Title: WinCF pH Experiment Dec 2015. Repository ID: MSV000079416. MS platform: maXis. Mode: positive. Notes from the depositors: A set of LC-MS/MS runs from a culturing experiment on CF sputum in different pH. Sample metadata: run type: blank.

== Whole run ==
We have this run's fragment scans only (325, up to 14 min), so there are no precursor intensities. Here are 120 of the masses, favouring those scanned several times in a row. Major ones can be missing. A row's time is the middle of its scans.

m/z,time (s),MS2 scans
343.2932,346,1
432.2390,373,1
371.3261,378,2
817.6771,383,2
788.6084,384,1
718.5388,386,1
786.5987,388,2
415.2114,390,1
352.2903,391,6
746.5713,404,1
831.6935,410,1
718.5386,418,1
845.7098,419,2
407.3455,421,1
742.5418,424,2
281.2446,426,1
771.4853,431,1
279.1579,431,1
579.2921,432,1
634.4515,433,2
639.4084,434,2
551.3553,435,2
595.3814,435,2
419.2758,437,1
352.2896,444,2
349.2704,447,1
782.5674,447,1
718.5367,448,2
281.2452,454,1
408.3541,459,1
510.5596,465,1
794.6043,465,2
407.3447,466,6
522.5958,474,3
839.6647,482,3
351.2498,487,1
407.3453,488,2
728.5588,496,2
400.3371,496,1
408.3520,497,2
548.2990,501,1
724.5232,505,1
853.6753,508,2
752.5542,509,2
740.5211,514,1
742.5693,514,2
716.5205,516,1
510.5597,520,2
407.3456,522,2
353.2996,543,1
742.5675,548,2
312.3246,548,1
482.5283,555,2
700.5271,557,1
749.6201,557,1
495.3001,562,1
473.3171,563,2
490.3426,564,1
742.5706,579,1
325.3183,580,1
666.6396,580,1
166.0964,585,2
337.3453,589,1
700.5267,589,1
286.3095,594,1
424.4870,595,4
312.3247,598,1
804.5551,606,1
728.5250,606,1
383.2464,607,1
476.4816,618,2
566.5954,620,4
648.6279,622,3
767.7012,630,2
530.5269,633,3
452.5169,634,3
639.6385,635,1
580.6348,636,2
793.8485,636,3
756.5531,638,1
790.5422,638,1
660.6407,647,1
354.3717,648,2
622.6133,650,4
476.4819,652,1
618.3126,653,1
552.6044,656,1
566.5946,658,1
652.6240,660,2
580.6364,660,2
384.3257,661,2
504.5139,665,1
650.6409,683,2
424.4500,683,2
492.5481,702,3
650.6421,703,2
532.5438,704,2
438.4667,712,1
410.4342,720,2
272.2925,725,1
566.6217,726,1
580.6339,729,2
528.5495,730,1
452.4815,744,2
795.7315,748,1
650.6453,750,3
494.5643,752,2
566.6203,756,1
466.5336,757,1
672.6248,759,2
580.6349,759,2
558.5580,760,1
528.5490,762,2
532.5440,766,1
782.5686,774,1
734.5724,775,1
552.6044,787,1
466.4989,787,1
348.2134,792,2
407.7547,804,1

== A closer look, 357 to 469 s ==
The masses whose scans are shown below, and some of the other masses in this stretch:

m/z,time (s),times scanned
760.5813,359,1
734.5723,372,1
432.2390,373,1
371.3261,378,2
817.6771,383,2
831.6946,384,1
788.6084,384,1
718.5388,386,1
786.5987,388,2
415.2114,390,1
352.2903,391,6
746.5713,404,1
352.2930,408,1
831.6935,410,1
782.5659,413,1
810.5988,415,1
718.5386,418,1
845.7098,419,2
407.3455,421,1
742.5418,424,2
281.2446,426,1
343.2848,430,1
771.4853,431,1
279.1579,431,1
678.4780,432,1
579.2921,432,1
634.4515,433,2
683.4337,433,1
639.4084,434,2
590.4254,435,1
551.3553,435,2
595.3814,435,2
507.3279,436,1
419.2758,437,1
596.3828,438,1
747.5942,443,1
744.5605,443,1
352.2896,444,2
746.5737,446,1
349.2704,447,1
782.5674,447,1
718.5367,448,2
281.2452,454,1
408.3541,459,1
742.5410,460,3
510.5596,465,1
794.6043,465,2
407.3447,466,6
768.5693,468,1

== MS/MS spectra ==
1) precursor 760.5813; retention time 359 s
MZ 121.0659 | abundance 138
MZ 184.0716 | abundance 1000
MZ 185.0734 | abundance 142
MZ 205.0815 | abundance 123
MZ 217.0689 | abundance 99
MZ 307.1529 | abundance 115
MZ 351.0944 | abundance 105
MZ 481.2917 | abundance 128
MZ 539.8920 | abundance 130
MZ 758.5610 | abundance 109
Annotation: Level 3: PC 34:1 | C42H82NO8P | [M+H]+. Sum composition; the individual chains are not resolved.
Assigned peaks:
  m/z 307.1529 C17H23O5+
  m/z 481.2917 C23H46O8P+

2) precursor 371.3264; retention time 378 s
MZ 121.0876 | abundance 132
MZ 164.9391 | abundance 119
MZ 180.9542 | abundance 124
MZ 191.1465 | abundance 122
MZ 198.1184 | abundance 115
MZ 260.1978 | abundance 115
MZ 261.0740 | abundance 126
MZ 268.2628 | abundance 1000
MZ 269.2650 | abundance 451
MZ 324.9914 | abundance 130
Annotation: Best ion formula, uncertain: C21H43N2O3+. This scan alone may not settle the call. Some main peaks are unassigned, so the spectrum may be mixed.

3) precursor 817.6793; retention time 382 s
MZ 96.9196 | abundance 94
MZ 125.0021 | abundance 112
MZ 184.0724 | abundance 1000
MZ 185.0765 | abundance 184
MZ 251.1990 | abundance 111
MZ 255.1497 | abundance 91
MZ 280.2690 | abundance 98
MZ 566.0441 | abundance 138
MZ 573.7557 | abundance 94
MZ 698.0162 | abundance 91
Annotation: Tentatively the lipid PC O-38:2 (C46H90NO7P, [M+NH4]+). This scan alone may not settle the call.
Assigned peaks:
  m/z 251.1990 C16H27O2+

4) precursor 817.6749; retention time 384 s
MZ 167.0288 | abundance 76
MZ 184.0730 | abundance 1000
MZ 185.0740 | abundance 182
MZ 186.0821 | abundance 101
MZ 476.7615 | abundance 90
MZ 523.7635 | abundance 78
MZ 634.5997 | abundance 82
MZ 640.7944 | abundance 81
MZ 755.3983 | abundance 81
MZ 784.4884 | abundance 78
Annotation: Probably PC O-38:2, C46H90NO7P, as [M+NH4]+.

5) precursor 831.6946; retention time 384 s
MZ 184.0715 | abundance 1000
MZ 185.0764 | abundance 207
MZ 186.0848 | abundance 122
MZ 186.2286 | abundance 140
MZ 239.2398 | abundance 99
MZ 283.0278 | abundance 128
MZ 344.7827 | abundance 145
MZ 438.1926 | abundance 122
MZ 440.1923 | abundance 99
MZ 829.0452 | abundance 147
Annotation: Best ion formula, uncertain: C47H96N2O7P+. This scan alone may not settle the call.

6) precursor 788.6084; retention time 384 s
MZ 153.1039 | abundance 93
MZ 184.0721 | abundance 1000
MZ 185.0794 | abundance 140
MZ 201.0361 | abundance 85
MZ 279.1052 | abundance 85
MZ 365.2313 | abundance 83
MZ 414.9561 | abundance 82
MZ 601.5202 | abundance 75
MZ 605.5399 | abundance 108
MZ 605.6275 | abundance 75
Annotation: phosphatidylcholine; PC 36:1; C44H86NO8P; [M+H]+.
Assigned peaks:
  m/z 185.0794 C9H13O4+
  m/z 365.2313 C21H33O5+

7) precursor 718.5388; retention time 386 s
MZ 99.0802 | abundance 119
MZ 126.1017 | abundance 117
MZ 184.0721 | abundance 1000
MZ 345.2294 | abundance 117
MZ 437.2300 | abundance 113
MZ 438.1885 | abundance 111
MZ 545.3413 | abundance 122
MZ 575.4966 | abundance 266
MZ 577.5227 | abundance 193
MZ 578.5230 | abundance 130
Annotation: Mass differences fit C2H8NO4P to 577.5227. Fragments with one fitting formula: 126.1017 C6H12N3+. Formula: undetermined. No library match.

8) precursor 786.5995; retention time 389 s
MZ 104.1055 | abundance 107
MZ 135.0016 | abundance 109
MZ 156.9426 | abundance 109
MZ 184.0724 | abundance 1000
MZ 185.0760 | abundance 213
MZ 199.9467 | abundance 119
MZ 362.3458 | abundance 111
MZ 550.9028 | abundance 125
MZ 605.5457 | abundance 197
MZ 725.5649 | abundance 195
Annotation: Level 3: PC 36:2 | C44H84NO8P | [M+H]+.
Assigned peaks:
  m/z 104.1055 C5H14NO+
  m/z 605.5457 C39H73O4+
  m/z 725.5649 C42H80NO6P+•

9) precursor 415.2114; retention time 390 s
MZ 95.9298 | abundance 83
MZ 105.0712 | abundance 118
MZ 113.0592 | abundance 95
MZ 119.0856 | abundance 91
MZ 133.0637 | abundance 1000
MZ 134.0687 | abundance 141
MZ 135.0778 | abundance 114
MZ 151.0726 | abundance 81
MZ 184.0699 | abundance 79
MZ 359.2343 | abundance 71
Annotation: Likely formula C24H30O6 ([M+H]+, ion C24H31O6+). This scan alone may not settle the call.
Candidates for C24H30O6 [M+H]+, with the chance of each:
  Dimethyldibenzylidene sorbitol, Cc1ccc(C2OC3COC(c4ccc(C)c(C)c4)OC3C(C(O)CO)O2)cc1C 8%
  CCc1ccc(C2OC3COC(c4ccc(CC)cc4)OC3C(C(O)CO)O2)cc1 4%
  something else 88%
Assigned peaks:
  m/z 113.0592 C6H9O2+
  m/z 119.0856 C9H11+
  m/z 133.0637 C9H9O+

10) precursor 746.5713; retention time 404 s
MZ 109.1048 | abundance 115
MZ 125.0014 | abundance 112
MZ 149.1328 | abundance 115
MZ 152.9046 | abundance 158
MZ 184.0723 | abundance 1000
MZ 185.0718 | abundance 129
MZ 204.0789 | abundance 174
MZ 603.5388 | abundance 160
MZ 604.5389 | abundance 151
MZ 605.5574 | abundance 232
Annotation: Mass differences fit C2H8NO4P to 605.5574. Fragments with one fitting formula: 149.1328 C11H17+. Formula: undetermined. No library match.

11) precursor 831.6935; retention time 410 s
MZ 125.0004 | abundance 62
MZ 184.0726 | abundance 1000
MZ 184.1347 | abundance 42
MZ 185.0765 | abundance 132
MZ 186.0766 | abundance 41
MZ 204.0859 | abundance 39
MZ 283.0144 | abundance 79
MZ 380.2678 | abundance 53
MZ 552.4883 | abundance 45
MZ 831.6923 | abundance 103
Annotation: Tentatively the lipid SM 42:1;O3 (C47H95N2O7P, [M+H]+).
Assigned peaks:
  m/z 125.0004 C2H6O4P+
  m/z 831.6923 precursor

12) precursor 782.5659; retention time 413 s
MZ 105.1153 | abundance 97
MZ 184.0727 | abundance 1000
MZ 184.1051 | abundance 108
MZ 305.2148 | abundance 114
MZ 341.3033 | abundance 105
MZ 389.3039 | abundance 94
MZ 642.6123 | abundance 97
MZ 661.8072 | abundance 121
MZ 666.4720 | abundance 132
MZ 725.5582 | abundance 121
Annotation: Probably PC 36:4, C44H80NO8P, as [M+H]+.
Assigned peaks:
  m/z 305.2148 C22H27N+•
  m/z 341.3033 C21H41O3+
  m/z 389.3039 C25H41O3+
  m/z 666.4720 C42H67O4P+•

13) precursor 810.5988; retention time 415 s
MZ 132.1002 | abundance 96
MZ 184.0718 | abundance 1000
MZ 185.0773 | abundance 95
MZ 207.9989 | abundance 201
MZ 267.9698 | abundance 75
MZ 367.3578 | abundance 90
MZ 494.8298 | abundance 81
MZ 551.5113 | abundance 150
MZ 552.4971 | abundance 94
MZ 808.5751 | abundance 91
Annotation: PC 38:4, C46H84NO8P, [M+H]+; phosphatidylcholine by its class-specific fragments.
Assigned peaks:
  m/z 207.9989 C5H7NO6P+
  m/z 367.3578 C24H47O2+
  m/z 552.4971 C34H66NO4+

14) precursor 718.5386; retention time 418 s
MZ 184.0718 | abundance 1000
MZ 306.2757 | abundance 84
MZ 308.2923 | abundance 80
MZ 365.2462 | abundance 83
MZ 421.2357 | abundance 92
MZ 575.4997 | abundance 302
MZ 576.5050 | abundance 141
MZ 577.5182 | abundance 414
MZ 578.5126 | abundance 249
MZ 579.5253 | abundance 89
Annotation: The ion is C39H77NO8P+. Likely class: Glycerophospholipids. This scan alone may not settle the call.
Assigned peaks:
  m/z 306.2757 C20H36NO+
  m/z 308.2923 C20H38NO+
  m/z 421.2357 C20H38O7P+
  m/z 575.4997 C37H67O4+
  m/z 577.5182 C37H69O4+
  m/z 578.5126 C36H68NO4+

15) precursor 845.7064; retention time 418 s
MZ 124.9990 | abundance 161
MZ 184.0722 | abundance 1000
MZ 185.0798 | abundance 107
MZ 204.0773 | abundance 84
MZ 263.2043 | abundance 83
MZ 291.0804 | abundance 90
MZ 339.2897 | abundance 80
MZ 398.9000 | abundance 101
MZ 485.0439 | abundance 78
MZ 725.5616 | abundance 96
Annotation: Probably PC O-40:2, C48H94NO7P, as [M+NH4]+.
Assigned peaks:
  m/z 124.9990 C2H6O4P+
  m/z 185.0798 C9H13O4+
  m/z 204.0773 C8H15NO3P+

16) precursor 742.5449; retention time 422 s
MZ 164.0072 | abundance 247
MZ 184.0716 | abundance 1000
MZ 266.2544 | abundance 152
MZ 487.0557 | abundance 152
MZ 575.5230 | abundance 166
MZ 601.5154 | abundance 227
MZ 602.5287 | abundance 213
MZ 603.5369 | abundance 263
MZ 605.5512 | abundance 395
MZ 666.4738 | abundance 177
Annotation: Formula: undetermined. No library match.

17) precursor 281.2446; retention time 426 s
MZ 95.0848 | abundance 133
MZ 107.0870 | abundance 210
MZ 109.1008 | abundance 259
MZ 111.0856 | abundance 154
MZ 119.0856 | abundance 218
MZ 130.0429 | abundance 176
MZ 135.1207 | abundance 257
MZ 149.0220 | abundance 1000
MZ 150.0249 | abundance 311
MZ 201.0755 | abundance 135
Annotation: The ion is C18H33O2+. This scan alone may not settle the call. Some main peaks are unassigned, so the spectrum may be mixed.

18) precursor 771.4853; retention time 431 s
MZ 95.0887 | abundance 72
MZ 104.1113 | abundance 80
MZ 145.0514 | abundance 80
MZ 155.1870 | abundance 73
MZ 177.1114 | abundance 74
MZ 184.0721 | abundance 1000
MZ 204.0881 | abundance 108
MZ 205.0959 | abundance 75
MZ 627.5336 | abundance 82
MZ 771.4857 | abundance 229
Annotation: Tentatively the lipid PS 34:5 (C40H68NO10P, [M+NH4]+).
Assigned peaks:
  m/z 204.0881 C11H12N2O2+•
  m/z 205.0959 C11H13N2O2+
  m/z 771.4857 precursor

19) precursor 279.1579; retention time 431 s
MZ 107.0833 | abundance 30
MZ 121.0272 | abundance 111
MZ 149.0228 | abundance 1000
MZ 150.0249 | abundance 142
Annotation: Likely formula C16H22O4 ([M+H]+, ion C16H23O4+). Likely class: Benzene and substituted derivatives.
Candidates for C16H22O4 [M+H]+, with the chance of each:
  Dibutyl phthalate, CCCCOC(=O)c1ccccc1C(=O)OCCCC 24%
  Octyl hydrogen phthalate, CCCCCCCCOC(=O)c1ccccc1C(=O)O 15%
  Diisobutyl phthalate, CC(C)COC(=O)c1ccccc1C(=O)OCC(C)C 8%
  Butyl isobutyl phthalate, CCCCOC(=O)c1ccccc1C(=O)OCC(C)C 6%
  1-O-pentyl 2-O-propan-2-yl benzene-1,2-dicarboxylate, CCCCCOC(=O)c1ccccc1C(=O)OC(C)C 5%
  something else 42%
Assigned peaks:
  m/z 121.0272 C7H5O2+
  m/z 149.0228 C8H5O3+

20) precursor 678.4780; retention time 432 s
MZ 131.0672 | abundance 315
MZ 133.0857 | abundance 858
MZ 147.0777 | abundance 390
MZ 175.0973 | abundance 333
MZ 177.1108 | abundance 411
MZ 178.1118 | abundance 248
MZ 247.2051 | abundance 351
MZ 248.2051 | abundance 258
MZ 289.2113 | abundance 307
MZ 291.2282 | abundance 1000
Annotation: Best ion formula, uncertain: C35H68NO11+. This scan alone may not settle the call.

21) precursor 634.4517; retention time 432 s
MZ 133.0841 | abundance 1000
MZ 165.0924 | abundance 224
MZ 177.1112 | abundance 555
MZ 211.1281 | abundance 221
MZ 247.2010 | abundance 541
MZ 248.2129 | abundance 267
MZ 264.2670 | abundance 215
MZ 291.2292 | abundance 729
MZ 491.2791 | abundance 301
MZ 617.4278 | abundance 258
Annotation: The ion is C33H64NO10+.

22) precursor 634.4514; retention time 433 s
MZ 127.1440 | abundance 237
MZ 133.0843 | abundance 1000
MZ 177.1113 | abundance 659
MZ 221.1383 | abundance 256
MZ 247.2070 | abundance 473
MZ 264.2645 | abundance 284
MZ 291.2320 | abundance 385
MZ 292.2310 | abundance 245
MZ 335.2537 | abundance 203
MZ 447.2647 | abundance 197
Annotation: [M+NH4]+ of C33H60O10; best candidate, uncertain: Nonoxynol-9, CCCCCCCCCc1ccc(OCCOCCOCCOCCOCCOCCOCCOCCOCCO)cc1. Likely class: Phenol ethers.
Candidates for C33H60O10 [M+NH4]+, with the chance of each:
  Nonoxynol-9, CCCCCCCCCc1ccc(OCCOCCOCCOCCOCCOCCOCCOCCOCCO)cc1 62%
  CCCCCCCCCc1ccccc1OCCOCCOCCOCCOCCOCCOCCOCCOCCO 5%
  something else 33%
Assigned peaks:
  m/z 133.0843 C6H13O3+
  m/z 177.1113 C8H17O4+
  m/z 221.1383 C10H21O5+
  m/z 291.2320 C19H31O2+

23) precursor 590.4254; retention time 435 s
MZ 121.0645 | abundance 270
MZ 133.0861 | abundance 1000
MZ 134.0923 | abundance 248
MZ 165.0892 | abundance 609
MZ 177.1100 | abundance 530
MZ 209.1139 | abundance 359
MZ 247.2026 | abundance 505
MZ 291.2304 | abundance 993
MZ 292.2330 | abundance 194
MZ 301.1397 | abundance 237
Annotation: [M+NH4]+ of C31H56O9; best candidate, uncertain: CCCCCCCCCc1ccc(OCCOCCOCCOCCOCCOCCOCCOCCO)cc1.

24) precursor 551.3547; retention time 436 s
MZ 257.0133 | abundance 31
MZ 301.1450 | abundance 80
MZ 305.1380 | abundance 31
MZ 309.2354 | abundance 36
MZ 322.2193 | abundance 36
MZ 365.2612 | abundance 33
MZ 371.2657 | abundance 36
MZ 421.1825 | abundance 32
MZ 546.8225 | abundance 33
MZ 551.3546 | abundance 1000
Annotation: Best ion formula, uncertain: C29H52NaO8+. This ion alone may not settle the call.

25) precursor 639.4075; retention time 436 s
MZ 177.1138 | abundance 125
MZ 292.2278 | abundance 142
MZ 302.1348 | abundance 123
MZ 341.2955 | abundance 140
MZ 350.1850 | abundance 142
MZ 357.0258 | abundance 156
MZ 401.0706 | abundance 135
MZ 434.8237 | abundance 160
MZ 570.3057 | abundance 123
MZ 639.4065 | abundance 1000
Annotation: Comes out with scan 22, and the two masses fit one molecule, C33H60O10, as [M+NH4]+ there and [M+Na]+ here. So this ion is probably C33H60NaO10+.

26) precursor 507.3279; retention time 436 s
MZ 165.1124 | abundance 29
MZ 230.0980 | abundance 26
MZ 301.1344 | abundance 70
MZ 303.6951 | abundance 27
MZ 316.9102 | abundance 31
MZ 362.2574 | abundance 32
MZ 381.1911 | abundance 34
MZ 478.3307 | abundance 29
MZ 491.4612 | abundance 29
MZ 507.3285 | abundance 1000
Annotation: Best ion formula, uncertain: C27H48NaO7+. This ion alone may not settle the call.

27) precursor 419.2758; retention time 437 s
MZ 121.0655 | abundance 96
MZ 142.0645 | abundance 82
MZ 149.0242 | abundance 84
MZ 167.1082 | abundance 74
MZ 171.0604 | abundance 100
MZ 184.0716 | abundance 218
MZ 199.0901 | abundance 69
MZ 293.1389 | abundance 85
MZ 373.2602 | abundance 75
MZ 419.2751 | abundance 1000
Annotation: Fragments with one fitting formula: 142.0645 C10H8N+, 121.0655 C8H9O+. Formula: undetermined. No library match.

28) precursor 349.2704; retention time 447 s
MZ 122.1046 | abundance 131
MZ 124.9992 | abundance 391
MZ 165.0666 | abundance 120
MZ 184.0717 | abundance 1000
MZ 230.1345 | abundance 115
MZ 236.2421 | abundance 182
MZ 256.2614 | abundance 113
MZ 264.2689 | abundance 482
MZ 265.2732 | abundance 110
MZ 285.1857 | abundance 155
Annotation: Formula: undetermined. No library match.

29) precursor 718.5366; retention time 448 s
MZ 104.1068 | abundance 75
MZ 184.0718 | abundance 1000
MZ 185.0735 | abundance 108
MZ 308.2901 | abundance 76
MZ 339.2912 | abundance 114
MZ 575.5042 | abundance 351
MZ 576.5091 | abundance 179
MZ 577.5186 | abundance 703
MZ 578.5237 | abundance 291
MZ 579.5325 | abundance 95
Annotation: The ion is C39H77NO8P+. Likely class: Glycerophospholipids.
Assigned peaks:
  m/z 104.1068 C5H14NO+
  m/z 339.2912 C24H37N+•
  m/z 575.5042 C37H67O4+
  m/z 576.5091 C33H71NO4P+
  m/z 577.5186 C37H69O4+
  m/z 579.5325 C37H71O4+

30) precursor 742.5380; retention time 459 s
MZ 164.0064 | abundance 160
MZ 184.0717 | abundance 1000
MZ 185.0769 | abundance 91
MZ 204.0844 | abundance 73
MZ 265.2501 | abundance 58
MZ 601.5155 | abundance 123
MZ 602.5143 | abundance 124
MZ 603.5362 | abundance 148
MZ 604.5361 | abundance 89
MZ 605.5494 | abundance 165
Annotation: Best ion formula, uncertain: C41H77NO8P+. Likely class: Glycerophospholipids.
Assigned peaks:
  m/z 204.0844 C8H14NO5+
  m/z 265.2501 C18H33O+
  m/z 601.5155 C39H69O4+
  m/z 602.5143 C38H68NO4+
  m/z 603.5362 C39H71O4+
  m/z 605.5494 C39H73O4+

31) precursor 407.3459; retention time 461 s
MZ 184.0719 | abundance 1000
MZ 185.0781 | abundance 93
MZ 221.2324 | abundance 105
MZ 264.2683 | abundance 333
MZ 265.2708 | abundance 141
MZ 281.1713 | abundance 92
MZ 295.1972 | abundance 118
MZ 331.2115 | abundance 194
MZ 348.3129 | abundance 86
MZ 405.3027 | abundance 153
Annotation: Formula: undetermined. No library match.

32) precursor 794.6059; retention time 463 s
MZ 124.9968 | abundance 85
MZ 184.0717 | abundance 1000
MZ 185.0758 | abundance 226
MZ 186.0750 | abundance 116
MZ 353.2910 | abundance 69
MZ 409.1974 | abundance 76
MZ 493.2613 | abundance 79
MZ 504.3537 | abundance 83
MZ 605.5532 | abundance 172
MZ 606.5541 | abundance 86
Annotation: Likely formula C46H84NO7P ([M+H]+, ion C46H85NO7P+). Likely class: Glycerophospholipids. This scan alone may not settle the call.
Assigned peaks:
  m/z 605.5532 C42H71NO+•

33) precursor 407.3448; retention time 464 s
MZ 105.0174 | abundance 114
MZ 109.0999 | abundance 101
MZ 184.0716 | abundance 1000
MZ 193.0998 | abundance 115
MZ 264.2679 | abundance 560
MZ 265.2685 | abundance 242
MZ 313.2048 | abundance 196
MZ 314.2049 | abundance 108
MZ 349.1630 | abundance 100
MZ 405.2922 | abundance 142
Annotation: Fragments with one fitting formula: 105.0174 C3H5O4+. Formula: undetermined. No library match.

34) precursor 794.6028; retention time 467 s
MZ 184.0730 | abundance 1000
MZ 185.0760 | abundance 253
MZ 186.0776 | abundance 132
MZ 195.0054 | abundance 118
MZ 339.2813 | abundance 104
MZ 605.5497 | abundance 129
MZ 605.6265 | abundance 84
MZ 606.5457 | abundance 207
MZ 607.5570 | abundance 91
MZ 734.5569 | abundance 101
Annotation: ether phosphatidylcholine; PC O-38:5; C46H84NO7P; [M+H]+. Only the total of carbons and double bonds is known.
Assigned peaks:
  m/z 195.0054 C5H8O6P+
  m/z 605.5497 C39H73O4+
  m/z 606.5457 C38H72NO4+
  m/z 734.5569 C44H79O6P+•

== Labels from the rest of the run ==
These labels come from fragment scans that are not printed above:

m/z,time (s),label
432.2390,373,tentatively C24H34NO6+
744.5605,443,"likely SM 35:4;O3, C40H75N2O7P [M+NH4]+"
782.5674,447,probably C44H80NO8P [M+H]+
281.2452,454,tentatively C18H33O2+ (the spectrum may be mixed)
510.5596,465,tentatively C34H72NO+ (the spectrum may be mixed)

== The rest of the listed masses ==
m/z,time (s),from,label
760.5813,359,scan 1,"PC 34:1, C42H82NO8P [M+H]+"
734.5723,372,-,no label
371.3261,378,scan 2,tentatively C21H43N2O3+ (the spectrum may be mixed)
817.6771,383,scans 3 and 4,"likely PC O-38:2, C46H90NO7P [M+NH4]+"
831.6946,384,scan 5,tentatively C47H96N2O7P+
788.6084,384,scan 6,"PC 36:1, C44H86NO8P [M+H]+"
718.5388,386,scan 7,no label
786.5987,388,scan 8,"PC 36:2, C44H84NO8P [M+H]+"
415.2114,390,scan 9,probably C24H30O6 [M+H]+
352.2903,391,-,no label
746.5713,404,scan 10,no label
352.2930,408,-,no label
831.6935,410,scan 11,"tentatively SM 42:1;O3, C47H95N2O7P [M+H]+"
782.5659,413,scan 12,"likely PC 36:4, C44H80NO8P [M+H]+"
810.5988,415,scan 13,"PC 38:4, C46H84NO8P [M+H]+"
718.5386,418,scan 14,probably C39H77NO8P+
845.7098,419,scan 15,"likely PC O-40:2, C48H94NO7P [M+NH4]+"
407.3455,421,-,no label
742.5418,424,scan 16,no label
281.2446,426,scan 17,probably C18H33O2+ (the spectrum may be mixed)
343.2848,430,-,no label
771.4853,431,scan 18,"tentatively PS 34:5, C40H68NO10P [M+NH4]+"
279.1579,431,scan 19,probably C16H22O4 [M+H]+
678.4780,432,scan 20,tentatively C35H68NO11+
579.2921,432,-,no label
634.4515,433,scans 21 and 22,"tentatively Nonoxynol-9, C33H60O10 [M+NH4]+, usually a lab contaminant"
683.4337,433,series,"probably a PEG-type polymer or detergent, one of a series 44.026 Da apart in neutral mass"
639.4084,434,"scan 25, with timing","probably [M+Na]+ of the molecule that gives 634.4515 (tentatively Nonoxynol-9), usually a lab contaminant"
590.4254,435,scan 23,"tentatively CCCCCCCCCc1ccc(OCCOCCOCCOCCOCCOCCOCCOCCO)cc1, C31H56O9 [M+NH4]+, usually a lab contaminant"
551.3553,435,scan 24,"tentatively C29H52NaO8+, in a PEG-type series, so probably a contaminant"
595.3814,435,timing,"probably [M+Na]+ of the molecule that gives 590.4254 (tentatively CCCCCCCCCc1ccc(OCCOCCOCCOCCOCCOCCOCCOCCO)cc1), usually a lab contaminant"
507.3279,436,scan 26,"tentatively C27H48NaO7+, in a PEG-type series, so probably a contaminant"
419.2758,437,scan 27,no label
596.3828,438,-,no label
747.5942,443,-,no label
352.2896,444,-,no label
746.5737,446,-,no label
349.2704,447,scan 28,no label
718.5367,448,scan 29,C39H77NO8P+
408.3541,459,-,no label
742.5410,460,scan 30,tentatively C41H77NO8P+
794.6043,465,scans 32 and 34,"PC O-38:5, C46H84NO7P [M+H]+"
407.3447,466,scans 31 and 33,no label
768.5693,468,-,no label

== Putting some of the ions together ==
- At 433 s, 2 masses probably come from one molecule, tentatively Nonoxynol-9 (C33H60O10), usually a lab contaminant: 634.4515 [M+NH4]+ and 639.4084 [M+Na]+.
- At 435 s, 2 masses probably come from one molecule, tentatively CCCCCCCCCc1ccc(OCCOCCOCCOCCOCCOCCOCCOCCO)cc1 (C31H56O9), usually a lab contaminant: 590.4254 [M+NH4]+ and 595.3814 [M+Na]+.